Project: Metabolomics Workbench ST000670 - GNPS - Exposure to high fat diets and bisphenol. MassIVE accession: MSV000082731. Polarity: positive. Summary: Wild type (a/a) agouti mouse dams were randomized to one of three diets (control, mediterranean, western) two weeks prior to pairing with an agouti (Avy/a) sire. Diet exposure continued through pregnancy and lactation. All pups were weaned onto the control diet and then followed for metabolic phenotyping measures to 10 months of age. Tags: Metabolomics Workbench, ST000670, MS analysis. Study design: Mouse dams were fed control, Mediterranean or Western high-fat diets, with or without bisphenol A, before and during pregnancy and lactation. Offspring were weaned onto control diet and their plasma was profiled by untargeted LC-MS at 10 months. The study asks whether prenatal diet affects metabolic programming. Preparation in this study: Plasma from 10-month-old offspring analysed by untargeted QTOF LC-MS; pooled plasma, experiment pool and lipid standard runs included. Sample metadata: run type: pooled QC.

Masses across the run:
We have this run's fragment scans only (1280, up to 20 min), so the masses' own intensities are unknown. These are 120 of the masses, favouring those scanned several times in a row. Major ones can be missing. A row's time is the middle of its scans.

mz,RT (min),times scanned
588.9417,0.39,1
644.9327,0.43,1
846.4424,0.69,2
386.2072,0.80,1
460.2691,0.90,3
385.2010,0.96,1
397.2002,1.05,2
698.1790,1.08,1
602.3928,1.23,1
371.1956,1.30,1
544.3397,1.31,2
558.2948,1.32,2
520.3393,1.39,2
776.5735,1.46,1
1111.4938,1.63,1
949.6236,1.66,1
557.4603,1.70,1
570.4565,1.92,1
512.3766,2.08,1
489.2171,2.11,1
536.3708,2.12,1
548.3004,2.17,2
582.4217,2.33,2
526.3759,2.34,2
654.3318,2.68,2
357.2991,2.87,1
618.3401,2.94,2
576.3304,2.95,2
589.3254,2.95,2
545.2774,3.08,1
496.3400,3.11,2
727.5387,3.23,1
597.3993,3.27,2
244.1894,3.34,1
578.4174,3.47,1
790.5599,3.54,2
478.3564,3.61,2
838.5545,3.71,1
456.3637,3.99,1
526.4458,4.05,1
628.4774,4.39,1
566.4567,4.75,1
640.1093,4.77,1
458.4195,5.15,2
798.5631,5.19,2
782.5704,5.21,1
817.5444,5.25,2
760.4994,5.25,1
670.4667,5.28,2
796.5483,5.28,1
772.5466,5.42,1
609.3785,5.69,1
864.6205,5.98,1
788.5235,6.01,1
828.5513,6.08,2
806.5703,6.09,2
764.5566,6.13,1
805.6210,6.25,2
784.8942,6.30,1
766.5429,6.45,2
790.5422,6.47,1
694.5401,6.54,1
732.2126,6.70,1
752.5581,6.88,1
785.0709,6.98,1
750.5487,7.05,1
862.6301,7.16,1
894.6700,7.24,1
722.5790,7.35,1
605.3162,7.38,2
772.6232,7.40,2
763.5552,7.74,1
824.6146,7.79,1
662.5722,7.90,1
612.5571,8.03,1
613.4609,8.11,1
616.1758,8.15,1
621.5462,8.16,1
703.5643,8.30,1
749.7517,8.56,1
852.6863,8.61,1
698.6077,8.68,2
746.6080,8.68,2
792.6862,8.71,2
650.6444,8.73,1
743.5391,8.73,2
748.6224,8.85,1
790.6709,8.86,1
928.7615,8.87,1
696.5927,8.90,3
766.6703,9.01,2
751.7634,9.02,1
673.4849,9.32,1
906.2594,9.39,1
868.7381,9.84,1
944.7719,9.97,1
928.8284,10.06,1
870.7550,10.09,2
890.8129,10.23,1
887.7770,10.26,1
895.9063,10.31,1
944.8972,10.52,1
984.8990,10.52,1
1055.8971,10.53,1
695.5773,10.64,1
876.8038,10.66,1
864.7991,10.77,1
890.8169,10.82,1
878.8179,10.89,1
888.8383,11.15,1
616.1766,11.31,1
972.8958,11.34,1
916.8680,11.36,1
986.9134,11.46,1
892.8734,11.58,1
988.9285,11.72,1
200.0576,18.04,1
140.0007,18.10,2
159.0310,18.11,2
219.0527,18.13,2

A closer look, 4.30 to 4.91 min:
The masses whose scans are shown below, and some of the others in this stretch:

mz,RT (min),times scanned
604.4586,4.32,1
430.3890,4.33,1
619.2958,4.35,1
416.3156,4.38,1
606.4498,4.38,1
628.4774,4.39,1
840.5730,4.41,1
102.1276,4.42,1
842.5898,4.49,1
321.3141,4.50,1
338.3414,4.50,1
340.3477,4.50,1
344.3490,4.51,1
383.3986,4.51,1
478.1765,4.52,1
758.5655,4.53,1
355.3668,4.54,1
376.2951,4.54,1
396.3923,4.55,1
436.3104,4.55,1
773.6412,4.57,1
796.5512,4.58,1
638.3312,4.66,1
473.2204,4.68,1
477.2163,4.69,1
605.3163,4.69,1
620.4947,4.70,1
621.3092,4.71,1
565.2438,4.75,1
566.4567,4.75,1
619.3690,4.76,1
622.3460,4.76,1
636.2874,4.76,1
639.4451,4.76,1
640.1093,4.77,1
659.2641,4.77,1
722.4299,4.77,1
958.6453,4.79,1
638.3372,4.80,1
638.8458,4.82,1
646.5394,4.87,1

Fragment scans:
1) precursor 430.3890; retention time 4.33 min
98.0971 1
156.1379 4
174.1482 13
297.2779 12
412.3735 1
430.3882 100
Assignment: C25H52NO4+; most likely C25H51NO4 as [M+H]+. No structure assigned.
Possible structures for C25H51NO4 [M+H]+ (probability):
CCCCCCCCCCCCCCCC(=O)OC(C)CN(CC(C)O)CC(C)O (in silico), p=17%
none of these, p=83%
Peak assignments:
98.0971 = C6H12N+
156.1379 = C9H18NO+
174.1482 = C9H20NO2+
297.2779 = C19H37O2+
430.3882 = C25H52NO4+ (precursor)

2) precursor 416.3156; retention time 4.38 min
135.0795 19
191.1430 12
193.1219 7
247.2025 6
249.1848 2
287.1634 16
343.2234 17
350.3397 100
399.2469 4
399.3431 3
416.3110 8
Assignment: Ion formula probably C26H42NO3+. Some main peaks are unassigned, so the spectrum may be mixed.

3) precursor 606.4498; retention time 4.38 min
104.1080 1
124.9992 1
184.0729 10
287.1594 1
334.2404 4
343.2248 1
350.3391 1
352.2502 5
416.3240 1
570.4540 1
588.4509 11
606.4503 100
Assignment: Lipid: LPC 24:1 (C32H64NO7P, [M+H]+).
Peak assignments:
104.1080 = C5H14NO+
124.9992 = C2H6O4P+
184.0729 = C5H15NO4P+
343.2248 = C15H36O6P+
606.4503 = C32H65NO7P+ (precursor)

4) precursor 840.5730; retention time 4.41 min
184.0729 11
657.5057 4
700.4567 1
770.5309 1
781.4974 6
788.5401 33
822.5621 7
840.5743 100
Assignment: Tentatively the lipid PC 38:5;O2 (C46H82NO10P, [M+H]+).
Peak assignments:
184.0729 = C5H15NO4P+
770.5309 = C42H77NO9P+ (C4H6O lost)
781.4974 = C43H74O10P+ (C3H9N lost)
788.5401 = C42H79NO10P+ (C4H4 lost)
822.5621 = C46H81NO9P+ (H2O lost)
840.5743 = C46H83NO10P+ (precursor)

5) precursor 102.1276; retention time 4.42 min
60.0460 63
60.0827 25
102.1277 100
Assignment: Ion formula probably C6H16N+.

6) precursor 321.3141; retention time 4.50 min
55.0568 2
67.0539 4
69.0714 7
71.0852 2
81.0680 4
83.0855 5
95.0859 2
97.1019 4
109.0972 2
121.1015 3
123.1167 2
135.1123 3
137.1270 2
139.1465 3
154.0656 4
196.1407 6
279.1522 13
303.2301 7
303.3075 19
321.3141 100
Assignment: Composition C22H41O+; not identified further. A better scan would help confirm this.

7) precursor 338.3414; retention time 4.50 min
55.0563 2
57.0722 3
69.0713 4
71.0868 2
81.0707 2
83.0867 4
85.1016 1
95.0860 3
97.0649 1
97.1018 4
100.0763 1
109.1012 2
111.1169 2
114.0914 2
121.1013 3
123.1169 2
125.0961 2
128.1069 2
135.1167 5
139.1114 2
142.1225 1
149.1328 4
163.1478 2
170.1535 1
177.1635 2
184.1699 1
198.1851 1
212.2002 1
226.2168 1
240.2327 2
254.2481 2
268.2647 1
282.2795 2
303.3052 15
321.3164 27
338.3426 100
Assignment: Composition C22H44NO+; not identified further.
Peak assignments:
81.0707 = C6H9+
85.1016 = C6H13+
95.0860 = C7H11+
97.0649 = C6H9O+
97.1018 = C7H13+
100.0763 = C5H10NO+
109.1012 = C8H13+
111.1169 = C8H15+
114.0914 = C6H12NO+
121.1013 = C9H13+
123.1169 = C9H15+
125.0961 = C8H13O+
128.1069 = C7H14NO+
135.1167 = C10H15+
139.1114 = C9H15O+
142.1225 = C8H16NO+
149.1328 = C11H17+
163.1478 = C12H19+
170.1535 = C10H20NO+
177.1635 = C13H21+
184.1699 = C11H22NO+
198.1851 = C12H24NO+
212.2002 = C13H26NO+
226.2168 = C14H28NO+
240.2327 = C15H30NO+ (C7H14 lost)
254.2481 = C16H32NO+ (C6H12 lost)
268.2647 = C17H34NO+ (C5H10 lost)
282.2795 = C18H36NO+ (C4H8 lost)
303.3052 = C22H39+ (H2O + NH3 lost)
321.3164 = C22H41O+ (NH3 lost)
338.3426 = C22H44NO+ (precursor)

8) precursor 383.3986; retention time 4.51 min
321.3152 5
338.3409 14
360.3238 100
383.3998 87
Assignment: Composition C24H51N2O+; not identified further. A better scan would help confirm this.

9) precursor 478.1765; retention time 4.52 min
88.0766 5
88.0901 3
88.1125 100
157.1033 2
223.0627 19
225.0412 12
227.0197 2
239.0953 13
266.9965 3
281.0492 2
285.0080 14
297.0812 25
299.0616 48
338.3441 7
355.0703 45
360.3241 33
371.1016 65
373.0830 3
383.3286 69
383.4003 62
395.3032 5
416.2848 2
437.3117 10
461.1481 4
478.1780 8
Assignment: Reads as siloxane background ion.

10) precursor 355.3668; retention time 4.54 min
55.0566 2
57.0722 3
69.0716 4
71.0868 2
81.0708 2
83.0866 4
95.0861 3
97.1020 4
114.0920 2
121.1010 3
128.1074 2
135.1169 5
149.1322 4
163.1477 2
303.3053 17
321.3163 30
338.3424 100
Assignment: Ion formula probably C22H47N2O+.
Peak assignments:
83.0866 = C6H11+
97.1020 = C7H13+
135.1169 = C10H15+
149.1322 = C11H17+
338.3424 = C22H44NO+ (NH3 lost)

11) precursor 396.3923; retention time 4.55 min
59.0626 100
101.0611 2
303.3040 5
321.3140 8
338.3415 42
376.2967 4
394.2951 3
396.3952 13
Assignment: Ion formula probably C24H50N3O+. This ion alone may not settle the call. Some main peaks are unassigned, so the spectrum may be mixed.

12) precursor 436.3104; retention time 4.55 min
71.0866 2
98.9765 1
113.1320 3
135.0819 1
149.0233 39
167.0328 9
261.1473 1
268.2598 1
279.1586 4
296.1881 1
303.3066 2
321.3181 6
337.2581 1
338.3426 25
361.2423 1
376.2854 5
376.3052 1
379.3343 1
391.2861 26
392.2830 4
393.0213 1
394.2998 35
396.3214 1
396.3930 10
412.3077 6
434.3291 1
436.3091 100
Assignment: Candidate ion formulas, none certain: C22H46NO5S+, score 0.22. Precursor loses C2H2O to 394.2998. By mass alone: 113.1320 C8H17+, 71.0866 C5H11+.

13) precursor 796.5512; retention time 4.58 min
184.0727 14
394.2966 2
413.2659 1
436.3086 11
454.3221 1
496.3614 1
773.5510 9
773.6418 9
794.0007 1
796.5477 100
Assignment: C44H79NO9P+; most likely C44H78NO9P as [M+H]+. No structure assigned.
Peak assignments:
184.0727 = C5H15NO4P+
394.2966 = C23H40NO4+
413.2659 = C19H42O7P+
436.3086 = C25H42NO5+
796.5477 = C44H79NO9P+ (precursor)

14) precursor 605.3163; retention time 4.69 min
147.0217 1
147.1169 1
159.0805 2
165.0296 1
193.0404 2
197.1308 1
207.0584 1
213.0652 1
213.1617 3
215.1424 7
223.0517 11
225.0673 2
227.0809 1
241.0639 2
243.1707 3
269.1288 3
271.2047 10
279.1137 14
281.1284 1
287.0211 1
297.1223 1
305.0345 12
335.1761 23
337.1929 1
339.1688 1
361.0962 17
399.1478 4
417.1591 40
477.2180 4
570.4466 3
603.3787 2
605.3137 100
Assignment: C33H51O6P2+; most likely C33H50O6P2 as [M+H]+. No structure assigned.
Peak assignments:
159.0805 = C11H11O+
215.1424 = C15H19O+
223.0517 = C11H12O3P+
225.0673 = C11H14O3P+
269.1288 = C14H22O3P+
271.2047 = C19H27O+
361.0962 = C15H23O6P2+
399.1478 = C19H29O5P2+
417.1591 = C19H31O6P2+
605.3137 = C33H51O6P2+ (precursor)

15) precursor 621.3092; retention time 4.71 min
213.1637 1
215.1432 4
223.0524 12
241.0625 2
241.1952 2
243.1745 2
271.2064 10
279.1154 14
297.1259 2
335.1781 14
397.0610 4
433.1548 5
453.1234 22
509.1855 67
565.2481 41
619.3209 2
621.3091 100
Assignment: C33H51O7P2+; most likely C33H50O7P2 as [M+H]+. No structure assigned.
Peak assignments:
215.1432 = C15H19O+
223.0524 = C11H12O3P+
271.2064 = C19H27O+
397.0610 = C17H19O7P2+
433.1548 = C19H31O7P2+
453.1234 = C21H27O7P2+
509.1855 = C25H35O7P2+
565.2481 = C29H43O7P2+ (C4H8 lost)
621.3091 = C33H51O7P2+ (precursor)

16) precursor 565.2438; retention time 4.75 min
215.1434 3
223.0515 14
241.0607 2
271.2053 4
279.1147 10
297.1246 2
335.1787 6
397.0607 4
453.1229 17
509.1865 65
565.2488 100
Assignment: Ion formula probably C29H43O7P2+.
Peak assignments:
215.1434 = C15H19O+
223.0515 = C11H12O3P+
271.2053 = C19H27O+
279.1147 = C15H20O3P+
397.0607 = C17H19O7P2+
453.1229 = C21H27O7P2+
509.1865 = C25H35O7P2+ (C4H8 lost)
565.2488 = C29H43O7P2+ (precursor)

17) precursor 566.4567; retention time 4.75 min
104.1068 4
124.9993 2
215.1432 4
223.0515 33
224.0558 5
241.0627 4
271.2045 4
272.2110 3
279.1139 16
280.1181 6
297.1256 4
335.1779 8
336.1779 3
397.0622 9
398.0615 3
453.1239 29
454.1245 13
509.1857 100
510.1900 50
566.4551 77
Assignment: Ion formula probably C30H65NO6P+.

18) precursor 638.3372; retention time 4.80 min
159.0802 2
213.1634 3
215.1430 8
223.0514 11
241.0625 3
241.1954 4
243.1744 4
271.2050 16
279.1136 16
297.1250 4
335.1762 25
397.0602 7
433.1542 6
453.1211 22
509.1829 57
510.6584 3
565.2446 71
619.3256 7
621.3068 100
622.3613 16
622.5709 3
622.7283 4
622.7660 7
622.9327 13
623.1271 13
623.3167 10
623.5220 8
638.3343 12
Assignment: Ion formula probably C33H54NO7P2+.
Possible structures for C33H50O7P2 [M+NH4]+ (probability):
CC(C)(C)c1ccc(OP2OCC3(CO2)COP(=O)(Oc2ccc(C(C)(C)C)cc2C(C)(C)C)OC3)c(C(C)(C)C)c1, p=39%
none of these, p=61%
Peak assignments:
215.1430 = C15H19O+
223.0514 = C11H12O3P+
271.2050 = C19H27O+
397.0602 = C17H19O7P2+
433.1542 = C19H31O7P2+
453.1211 = C21H27O7P2+
509.1829 = C25H35O7P2+
565.2446 = C29H43O7P2+ (C4H11N lost)
638.3343 = C33H54NO7P2+ (precursor)

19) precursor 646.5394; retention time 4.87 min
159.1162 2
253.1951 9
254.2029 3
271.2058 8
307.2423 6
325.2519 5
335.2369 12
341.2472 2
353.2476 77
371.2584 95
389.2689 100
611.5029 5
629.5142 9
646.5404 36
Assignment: Ion formula probably C40H72NO5+.
Peak assignments:
253.1951 = C19H25+
271.2058 = C19H27O+
307.2423 = C23H31+
325.2519 = C23H33O+
335.2369 = C24H31O+
353.2476 = C24H33O2+
389.2689 = C24H37O4+
611.5029 = C40H67O4+ (H2O + NH3 lost)
629.5142 = C40H69O5+ (NH3 lost)
646.5404 = C40H72NO5+ (precursor)

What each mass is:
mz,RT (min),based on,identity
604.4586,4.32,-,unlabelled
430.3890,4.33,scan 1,probably C25H51NO4 [M+H]+
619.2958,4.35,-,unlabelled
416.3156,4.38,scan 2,tentatively C26H42NO3+ (the spectrum may be mixed)
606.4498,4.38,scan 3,"LPC 24:1, C32H64NO7P [M+H]+"
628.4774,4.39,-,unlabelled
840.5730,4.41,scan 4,"tentatively PC 38:5;O2, C46H82NO10P [M+H]+"
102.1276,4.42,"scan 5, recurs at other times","tentatively C6H16N+ (perhaps background, or a peak's tail)"
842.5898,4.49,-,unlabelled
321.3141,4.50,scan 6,probably C22H41O+
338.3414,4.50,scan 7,C22H44NO+
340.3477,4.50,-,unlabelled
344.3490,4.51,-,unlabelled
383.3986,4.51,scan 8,probably C24H51N2O+
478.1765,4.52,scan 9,probably a siloxane background ion
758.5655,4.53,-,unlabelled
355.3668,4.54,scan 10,tentatively C22H47N2O+
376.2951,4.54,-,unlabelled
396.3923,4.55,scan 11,tentatively C24H50N3O+ (the spectrum may be mixed)
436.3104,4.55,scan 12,unlabelled
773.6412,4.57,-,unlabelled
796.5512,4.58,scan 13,probably C44H78NO9P [M+H]+
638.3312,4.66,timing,probably [M+NH4]+ of the molecule that gives 621.3092 (C33H50O7P2)
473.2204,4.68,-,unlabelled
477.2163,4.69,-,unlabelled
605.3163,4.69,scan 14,probably C33H50O6P2 [M+H]+
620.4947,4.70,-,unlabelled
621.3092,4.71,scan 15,probably C33H50O7P2 [M+H]+
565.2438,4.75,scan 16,tentatively C29H43O7P2+
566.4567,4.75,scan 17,tentatively C30H65NO6P+
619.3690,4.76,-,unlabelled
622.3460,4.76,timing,probably [M+NH4]+ of the molecule that gives 605.3163 (C33H50O6P2)
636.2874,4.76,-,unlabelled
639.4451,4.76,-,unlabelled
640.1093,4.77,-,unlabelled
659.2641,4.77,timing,probably [M+K]+ of the molecule that gives 621.3092 (C33H50O7P2)
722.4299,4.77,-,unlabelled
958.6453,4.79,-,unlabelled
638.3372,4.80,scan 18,tentatively C33H54NO7P2+
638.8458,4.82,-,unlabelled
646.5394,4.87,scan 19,tentatively C40H72NO5+

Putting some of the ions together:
- At 4.69 min, 2 masses probably come from one molecule, C33H50O6P2: 605.3163 [M+H]+ and 622.3460 [M+NH4]+.
- At 4.71 min, 3 masses probably come from one molecule, C33H50O7P2: 621.3092 [M+H]+, 638.3312 [M+NH4]+ and 659.2641 [M+K]+.